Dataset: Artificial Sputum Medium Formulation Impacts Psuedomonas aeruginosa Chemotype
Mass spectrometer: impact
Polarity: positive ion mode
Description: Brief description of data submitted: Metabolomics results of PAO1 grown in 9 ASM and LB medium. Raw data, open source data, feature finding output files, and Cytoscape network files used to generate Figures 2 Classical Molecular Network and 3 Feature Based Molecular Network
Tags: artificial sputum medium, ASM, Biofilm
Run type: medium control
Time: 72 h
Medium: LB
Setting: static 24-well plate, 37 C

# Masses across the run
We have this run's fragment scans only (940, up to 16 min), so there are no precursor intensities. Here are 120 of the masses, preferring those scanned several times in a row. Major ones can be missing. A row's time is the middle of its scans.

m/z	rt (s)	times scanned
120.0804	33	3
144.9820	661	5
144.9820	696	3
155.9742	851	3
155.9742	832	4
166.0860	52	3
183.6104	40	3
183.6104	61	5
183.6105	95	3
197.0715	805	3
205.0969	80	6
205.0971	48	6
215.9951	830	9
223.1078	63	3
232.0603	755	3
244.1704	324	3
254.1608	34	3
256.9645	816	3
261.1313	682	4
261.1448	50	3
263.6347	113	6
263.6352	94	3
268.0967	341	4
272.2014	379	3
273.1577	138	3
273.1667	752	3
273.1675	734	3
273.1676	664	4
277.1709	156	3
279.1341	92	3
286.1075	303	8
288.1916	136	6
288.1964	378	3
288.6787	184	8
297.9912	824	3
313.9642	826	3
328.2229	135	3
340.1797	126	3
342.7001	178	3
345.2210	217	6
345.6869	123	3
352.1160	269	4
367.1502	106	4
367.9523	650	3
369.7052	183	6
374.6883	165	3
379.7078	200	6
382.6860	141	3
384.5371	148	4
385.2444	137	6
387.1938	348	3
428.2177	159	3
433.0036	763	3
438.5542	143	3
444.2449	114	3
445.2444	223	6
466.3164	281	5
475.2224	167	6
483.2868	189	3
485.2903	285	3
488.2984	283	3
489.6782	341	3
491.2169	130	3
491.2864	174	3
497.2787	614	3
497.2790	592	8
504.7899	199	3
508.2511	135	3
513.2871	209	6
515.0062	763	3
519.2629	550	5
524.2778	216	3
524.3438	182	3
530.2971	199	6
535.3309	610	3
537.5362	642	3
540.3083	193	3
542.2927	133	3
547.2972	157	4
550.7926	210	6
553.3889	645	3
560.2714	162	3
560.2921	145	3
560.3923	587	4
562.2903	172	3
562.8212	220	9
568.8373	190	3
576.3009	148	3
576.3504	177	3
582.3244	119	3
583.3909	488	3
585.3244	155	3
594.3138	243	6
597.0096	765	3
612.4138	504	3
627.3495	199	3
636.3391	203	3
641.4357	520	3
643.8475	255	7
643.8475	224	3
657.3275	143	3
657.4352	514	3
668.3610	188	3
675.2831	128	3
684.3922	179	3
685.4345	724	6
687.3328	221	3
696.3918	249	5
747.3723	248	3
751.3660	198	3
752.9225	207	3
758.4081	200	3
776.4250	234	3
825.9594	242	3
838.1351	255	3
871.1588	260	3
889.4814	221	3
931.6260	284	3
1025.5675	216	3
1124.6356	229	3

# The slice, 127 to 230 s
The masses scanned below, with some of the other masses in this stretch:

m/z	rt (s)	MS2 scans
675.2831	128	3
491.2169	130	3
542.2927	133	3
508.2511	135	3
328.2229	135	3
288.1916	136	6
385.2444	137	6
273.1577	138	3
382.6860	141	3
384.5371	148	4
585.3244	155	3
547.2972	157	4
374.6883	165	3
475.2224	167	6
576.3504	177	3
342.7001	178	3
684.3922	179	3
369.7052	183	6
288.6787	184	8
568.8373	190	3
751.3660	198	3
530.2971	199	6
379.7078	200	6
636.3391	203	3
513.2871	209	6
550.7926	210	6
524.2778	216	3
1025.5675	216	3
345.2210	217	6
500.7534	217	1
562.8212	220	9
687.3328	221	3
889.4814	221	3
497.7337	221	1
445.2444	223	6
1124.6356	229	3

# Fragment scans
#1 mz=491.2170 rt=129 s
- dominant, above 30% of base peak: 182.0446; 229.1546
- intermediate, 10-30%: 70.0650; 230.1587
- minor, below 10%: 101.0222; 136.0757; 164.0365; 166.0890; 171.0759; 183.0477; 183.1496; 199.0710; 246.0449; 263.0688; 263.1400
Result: Likely formula C20H34N4O8S ([M+H]+, ion C20H35N4O8S+).
Annotated peaks:
70.0650 = C4H8N+
136.0757 = C8H10NO+
166.0890 = C6H16NO2S+
171.0759 = C7H11N2O3+
182.0446 = C8H8NO4+
183.1496 = C10H19N2O+
199.0710 = C8H11N2O4+
229.1546 = C11H21N2O3+

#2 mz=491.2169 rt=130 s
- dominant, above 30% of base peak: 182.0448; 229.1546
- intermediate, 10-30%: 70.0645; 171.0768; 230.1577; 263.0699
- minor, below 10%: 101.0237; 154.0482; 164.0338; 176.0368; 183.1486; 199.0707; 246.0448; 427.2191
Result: Likely formula C20H34N4O8S ([M+H]+, ion C20H35N4O8S+).
Annotated peaks:
70.0645 = C4H8N+
101.0237 = C4H5O3+
164.0338 = C8H6NO3+
171.0768 = C7H11N2O3+
176.0368 = C6H10NO3S+
182.0448 = C8H8NO4+
183.1486 = C10H19N2O+
199.0707 = C8H11N2O4+
229.1546 = C11H21N2O3+

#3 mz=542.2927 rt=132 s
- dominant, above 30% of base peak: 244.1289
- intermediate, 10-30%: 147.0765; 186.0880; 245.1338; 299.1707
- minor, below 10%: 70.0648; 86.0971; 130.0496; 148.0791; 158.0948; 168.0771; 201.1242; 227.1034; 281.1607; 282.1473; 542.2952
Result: Likely formula C23H39N7O8 ([M+H]+, ion C23H40N7O8+).
Annotated peaks:
70.0648 = C4H8N+
86.0971 = C5H12N+
130.0496 = C5H8NO3+
147.0765 = C5H11N2O3+
168.0771 = C7H10N3O2+
186.0880 = C7H12N3O3+
201.1242 = C9H17N2O3+
542.2952 = precursor
Possible structures for C23H39N7O8 [M+H]+ (probability):
CC(C)CC(NC(=O)CNC(=O)C(N)CCC(N)=O)C(=O)N1CCCC1C(=O)NC(CCC(N)=O)C(=O)O (in silico) 10%
CCC(C)C(NC(=O)CNC(=O)C(N)CCC(N)=O)C(=O)N1CCCC1C(=O)NC(CCC(N)=O)C(=O)O (in silico) 3%
something else 87%

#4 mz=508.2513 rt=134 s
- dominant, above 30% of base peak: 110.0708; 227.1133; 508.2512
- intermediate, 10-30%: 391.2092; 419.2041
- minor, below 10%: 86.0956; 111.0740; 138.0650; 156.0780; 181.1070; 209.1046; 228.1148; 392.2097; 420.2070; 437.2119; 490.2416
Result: Likely formula C22H33N7O7 ([M+H]+, ion C22H34N7O7+). Class: Polypeptides.
Annotated peaks:
86.0956 = C5H12N+
110.0708 = C5H8N3+
391.2092 = C18H27N6O4+ (C4H7NO3 lost)
419.2041 = C19H27N6O5+ (C3H7NO2 lost)
437.2119 = C19H29N6O6+ (C3H5NO lost)
490.2416 = C22H32N7O6+ (H2O lost)
508.2512 = precursor
Possible structures for C22H33N7O7 [M+H]+ (probability):
CCC(C)C(NC(=O)CNC(=O)C1CCC(=O)N1)C(=O)NC(Cc1cnc[nH]1)C(=O)NC(C)C(=O)O (in silico) 21%
something else 79%

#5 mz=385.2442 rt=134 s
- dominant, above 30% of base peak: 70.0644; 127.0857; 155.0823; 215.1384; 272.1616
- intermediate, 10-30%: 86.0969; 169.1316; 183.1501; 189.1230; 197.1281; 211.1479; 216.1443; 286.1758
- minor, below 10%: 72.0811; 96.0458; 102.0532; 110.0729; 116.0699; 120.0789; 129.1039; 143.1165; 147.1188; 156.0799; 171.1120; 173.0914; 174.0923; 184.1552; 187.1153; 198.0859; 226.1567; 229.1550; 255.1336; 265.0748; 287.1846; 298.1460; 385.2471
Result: Likely formula C18H32N4O5 ([M+H]+, ion C18H33N4O5+). Class: Polypeptides.
Annotated peaks:
70.0644 = C4H8N+
72.0811 = C4H10N+
86.0969 = C5H12N+
116.0699 = C5H10NO2+
127.0857 = C6H11N2O+
143.1165 = C7H15N2O+
155.0823 = C7H11N2O2+
156.0799 = C11H10N+
171.1120 = C8H15N2O2+
173.0914 = C7H13N2O3+
174.0923 = C11H12NO+
183.1501 = C10H19N2O+
189.1230 = C8H17N2O3+ (C10H16N2O2 lost)
197.1281 = C10H17N2O2+ (C8H16N2O3 lost)
198.0859 = C8H12N3O3+ (C10H21NO2 lost)
211.1479 = C16H19+
215.1384 = C10H19N2O3+ (C8H14N2O2 lost)
229.1550 = C11H21N2O3+ (C7H12N2O2 lost)
255.1336 = C12H19N2O4+ (C6H14N2O lost)
286.1758 = C13H24N3O4+ (C5H9NO lost)
385.2471 = precursor

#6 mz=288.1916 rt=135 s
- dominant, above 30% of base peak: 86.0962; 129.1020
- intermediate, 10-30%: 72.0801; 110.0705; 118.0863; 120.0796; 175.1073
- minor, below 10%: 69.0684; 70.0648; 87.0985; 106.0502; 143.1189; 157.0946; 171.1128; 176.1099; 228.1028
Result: Likely formula C13H25N3O4 ([M+H]+, ion C13H26N3O4+).
Annotated peaks:
70.0648 = C4H8N+
72.0801 = C4H10N+
86.0962 = C5H12N+
106.0502 = C3H8NO3+ (C10H18N2O lost)
110.0705 = C5H8N3+ (C8H18O4 lost)
118.0863 = C5H12NO2+ (C8H14N2O2 lost)
120.0796 = C8H10N+
129.1020 = C6H13N2O+ (C7H13NO3 lost)
143.1189 = C7H15N2O+ (C6H11NO3 lost)
171.1128 = C8H15N2O2+ (C5H11NO2 lost)
175.1073 = C7H15N2O3+ (C6H11NO lost)
Possible structures for C13H25N3O4 [M+H]+ (probability):
Leu-Gly-Val, CC(C)CC(N)C(=O)NCC(=O)NC(C(=O)O)C(C)C 27%
Ile-Gly-Val, CCC(C)C(N)C(=O)NCC(=O)NC(C(=O)O)C(C)C 17%
something else 56%

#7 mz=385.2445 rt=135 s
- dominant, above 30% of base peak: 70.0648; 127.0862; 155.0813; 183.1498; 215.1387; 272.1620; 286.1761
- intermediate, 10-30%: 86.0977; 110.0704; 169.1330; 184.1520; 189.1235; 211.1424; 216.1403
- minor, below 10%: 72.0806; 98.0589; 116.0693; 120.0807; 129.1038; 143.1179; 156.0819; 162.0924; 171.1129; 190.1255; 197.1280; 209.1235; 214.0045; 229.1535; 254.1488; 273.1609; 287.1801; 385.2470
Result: Likely formula C18H32N4O5 ([M+H]+, ion C18H33N4O5+).
Annotated peaks:
70.0648 = C4H8N+
72.0806 = C4H10N+
98.0589 = C5H8NO+
110.0704 = C5H8N3+
120.0807 = C8H10N+
127.0862 = C6H11N2O+
143.1179 = C7H15N2O+
155.0813 = C7H11N2O2+
162.0924 = C10H12NO+
169.1330 = C9H17N2O+
171.1129 = C8H15N2O2+
183.1498 = C10H19N2O+
189.1235 = C8H17N2O3+ (C10H16N2O2 lost)
197.1280 = C10H17N2O2+ (C8H16N2O3 lost)
209.1235 = C6H17N4O4+ (C12H16O lost)
211.1424 = C11H19N2O2+ (C7H14N2O3 lost)
215.1387 = C10H19N2O3+ (C8H14N2O2 lost)
229.1535 = C11H21N2O3+ (C7H12N2O2 lost)
254.1488 = C12H20N3O3+ (C6H13NO2 lost)
273.1609 = C16H21N2O2+
286.1761 = C13H24N3O4+ (C5H9NO lost)
385.2470 = precursor

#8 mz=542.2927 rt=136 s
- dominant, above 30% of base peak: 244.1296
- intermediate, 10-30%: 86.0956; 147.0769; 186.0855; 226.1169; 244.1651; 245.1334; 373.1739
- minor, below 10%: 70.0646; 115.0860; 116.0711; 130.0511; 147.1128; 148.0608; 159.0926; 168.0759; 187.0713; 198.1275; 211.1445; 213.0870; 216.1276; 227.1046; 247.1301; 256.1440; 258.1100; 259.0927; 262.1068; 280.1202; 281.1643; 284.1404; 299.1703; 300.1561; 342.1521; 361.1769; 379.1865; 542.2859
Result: Likely formula C23H39N7O8 ([M+H]+, ion C23H40N7O8+).
Annotated peaks:
70.0646 = C4H8N+
86.0956 = C5H12N+
115.0860 = C5H11N2O+
116.0711 = C5H10NO2+
147.0769 = C5H11N2O3+
147.1128 = C6H15N2O2+
159.0926 = C10H11N2+
168.0759 = C7H10N3O2+
198.1275 = C14H16N+
211.1445 = C11H19N2O2+
244.1651 = C11H22N3O3+
256.1440 = C15H18N3O+
280.1202 = C15H14N5O+
281.1643 = C18H21N2O+
300.1561 = C13H22N3O5+
361.1769 = C19H25N2O5+ (C4H15N5O3 lost)

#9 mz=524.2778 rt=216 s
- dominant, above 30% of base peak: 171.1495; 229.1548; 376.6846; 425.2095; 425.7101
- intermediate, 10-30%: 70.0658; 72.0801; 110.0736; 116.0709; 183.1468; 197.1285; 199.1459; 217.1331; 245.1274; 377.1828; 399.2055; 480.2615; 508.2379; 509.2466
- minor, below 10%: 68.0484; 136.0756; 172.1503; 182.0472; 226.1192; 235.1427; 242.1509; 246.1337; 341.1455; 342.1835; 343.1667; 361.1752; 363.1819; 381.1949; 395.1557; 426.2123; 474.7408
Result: Small ions: 116.0709 C5H10NO2+, 72.0801 C4H10N+, 70.0658 C4H8N+. Often a marker: 70.0658 (proline immonium); isomers are possible. No confident formula. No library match.

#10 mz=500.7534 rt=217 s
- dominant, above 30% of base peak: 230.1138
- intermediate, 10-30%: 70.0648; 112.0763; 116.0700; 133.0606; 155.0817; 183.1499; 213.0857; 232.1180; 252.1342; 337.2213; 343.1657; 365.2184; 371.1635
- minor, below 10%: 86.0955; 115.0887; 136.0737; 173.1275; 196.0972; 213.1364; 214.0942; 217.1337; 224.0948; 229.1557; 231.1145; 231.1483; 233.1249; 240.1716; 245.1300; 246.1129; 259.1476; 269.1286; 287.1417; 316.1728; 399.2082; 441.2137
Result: Small ions: 116.0700 C5H10NO2+, 112.0763 C6H10NO+, 86.0955 C5H12N+, 70.0648 C4H8N+. Often a marker: 70.0648 (proline immonium); isomers are possible. No confident formula. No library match.

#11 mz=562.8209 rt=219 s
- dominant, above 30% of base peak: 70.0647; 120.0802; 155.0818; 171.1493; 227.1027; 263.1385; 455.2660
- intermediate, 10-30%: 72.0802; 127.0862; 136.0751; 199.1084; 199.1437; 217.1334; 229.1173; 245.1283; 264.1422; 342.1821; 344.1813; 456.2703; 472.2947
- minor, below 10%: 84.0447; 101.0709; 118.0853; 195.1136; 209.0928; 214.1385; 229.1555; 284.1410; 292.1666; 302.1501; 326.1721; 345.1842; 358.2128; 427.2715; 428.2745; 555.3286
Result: Small ions: 118.0853 C5H12NO2+, 101.0709 C4H9N2O+, 84.0447 C4H6NO+, 72.0802 C4H10N+, 70.0647 C4H8N+. Often a marker: 70.0647 (proline immonium); isomers are possible. No confident formula. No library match.

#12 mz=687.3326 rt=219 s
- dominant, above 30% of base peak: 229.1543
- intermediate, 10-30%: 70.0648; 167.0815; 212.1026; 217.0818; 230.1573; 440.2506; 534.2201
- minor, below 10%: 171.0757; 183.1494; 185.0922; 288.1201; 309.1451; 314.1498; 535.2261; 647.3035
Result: Small ions: 70.0648 C4H8N+. Formula candidates: C32H51N2O14+ 0.08. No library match.

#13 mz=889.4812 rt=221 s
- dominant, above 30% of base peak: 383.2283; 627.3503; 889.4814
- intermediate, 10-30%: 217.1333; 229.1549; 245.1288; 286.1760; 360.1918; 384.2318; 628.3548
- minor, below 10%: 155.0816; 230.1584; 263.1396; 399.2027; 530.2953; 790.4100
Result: Tentatively CCC(C)C(NC(=O)C1CCCN1C(=O)CNC(=O)C1CCCN1C(=O)C(Cc1ccccc1)NC(=O)C1CCCN1C(=O)C(Cc1ccc(O)cc1)NC(=O)C(N)C(C)C)C(=O)O or a related isomer (C46H64N8O10, [M+H]+).
Annotated peaks:
155.0816 = C7H11N2O2+
217.1333 = C13H17N2O+
229.1549 = C11H21N2O3+
245.1288 = C14H17N2O2+
263.1396 = C14H19N2O3+
790.4100 = C41H56N7O9+ (C5H9NO lost)
889.4814 = precursor
Possible structures for C46H64N8O10 [M+H]+ (probability):
CCC(C)C(NC(=O)C1CCCN1C(=O)CNC(=O)C1CCCN1C(=O)C(Cc1ccccc1)NC(=O)C1CCCN1C(=O)C(Cc1ccc(O)cc1)NC(=O)C(N)C(C)C)C(=O)O 38%
something else 62%

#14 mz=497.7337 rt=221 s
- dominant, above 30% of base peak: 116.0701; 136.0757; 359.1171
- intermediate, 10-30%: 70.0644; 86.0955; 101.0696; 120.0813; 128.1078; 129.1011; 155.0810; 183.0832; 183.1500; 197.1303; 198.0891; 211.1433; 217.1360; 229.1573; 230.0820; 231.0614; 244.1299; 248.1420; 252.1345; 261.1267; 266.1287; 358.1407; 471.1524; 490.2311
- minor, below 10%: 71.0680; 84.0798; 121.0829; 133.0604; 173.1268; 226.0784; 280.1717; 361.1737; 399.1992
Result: Small ions: 128.1078 C7H14NO+, 120.0813 C8H10N+, 116.0701 C5H10NO2+, 101.0696 C4H9N2O+, 86.0955 C5H12N+, 84.0798 C5H10N+, 70.0644 C4H8N+. Often a marker: 120.0813 (phenylalanine immonium), 86.0955 (leucine or isoleucine immonium), 70.0644 (proline immonium); isomers are possible. No confident formula. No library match.

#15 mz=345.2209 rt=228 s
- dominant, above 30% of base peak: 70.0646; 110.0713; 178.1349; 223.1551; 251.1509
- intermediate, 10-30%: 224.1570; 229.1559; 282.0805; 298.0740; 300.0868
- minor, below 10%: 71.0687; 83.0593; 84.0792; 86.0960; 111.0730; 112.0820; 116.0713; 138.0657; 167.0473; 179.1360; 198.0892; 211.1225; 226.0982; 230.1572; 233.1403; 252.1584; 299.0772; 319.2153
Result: Probably not a sample metabolite as such: magnesium adduct ion, MgC13H34N2O5Na+.

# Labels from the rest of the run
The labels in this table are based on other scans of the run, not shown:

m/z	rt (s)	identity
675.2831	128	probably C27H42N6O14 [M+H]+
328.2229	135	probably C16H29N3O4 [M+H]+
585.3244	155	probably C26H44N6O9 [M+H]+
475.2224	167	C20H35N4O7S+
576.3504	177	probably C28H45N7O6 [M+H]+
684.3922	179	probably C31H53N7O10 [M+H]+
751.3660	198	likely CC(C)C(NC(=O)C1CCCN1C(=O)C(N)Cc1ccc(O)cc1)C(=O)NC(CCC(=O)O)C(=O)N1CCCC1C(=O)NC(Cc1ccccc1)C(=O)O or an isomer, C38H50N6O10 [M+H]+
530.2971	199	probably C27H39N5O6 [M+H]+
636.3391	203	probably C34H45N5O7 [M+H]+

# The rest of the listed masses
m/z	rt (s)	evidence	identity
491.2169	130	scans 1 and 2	probably C20H34N4O8S [M+H]+
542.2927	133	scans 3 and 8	probably C23H39N7O8 [M+H]+
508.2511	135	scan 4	probably C22H33N7O7 [M+H]+
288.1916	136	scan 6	probably C13H25N3O4 [M+H]+
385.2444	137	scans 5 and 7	probably C18H32N4O5 [M+H]+
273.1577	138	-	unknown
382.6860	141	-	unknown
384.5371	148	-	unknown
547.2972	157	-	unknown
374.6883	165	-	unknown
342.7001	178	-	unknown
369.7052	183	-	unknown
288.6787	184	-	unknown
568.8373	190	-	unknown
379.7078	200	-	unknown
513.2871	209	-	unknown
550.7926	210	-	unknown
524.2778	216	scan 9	unknown
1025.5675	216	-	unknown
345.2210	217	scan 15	probably a magnesium adduct ion
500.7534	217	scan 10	unknown
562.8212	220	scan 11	unknown
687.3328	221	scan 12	unknown
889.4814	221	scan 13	tentatively CCC(C)C(NC(=O)C1CCCN1C(=O)CNC(=O)C1CCCN1C(=O)C(Cc1ccccc1)NC(=O)C1CCCN1C(=O)C(Cc1ccc(O)cc1)NC(=O)C(N)C(C)C)C(=O)O or an isomer, C46H64N8O10 [M+H]+
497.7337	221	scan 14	unknown
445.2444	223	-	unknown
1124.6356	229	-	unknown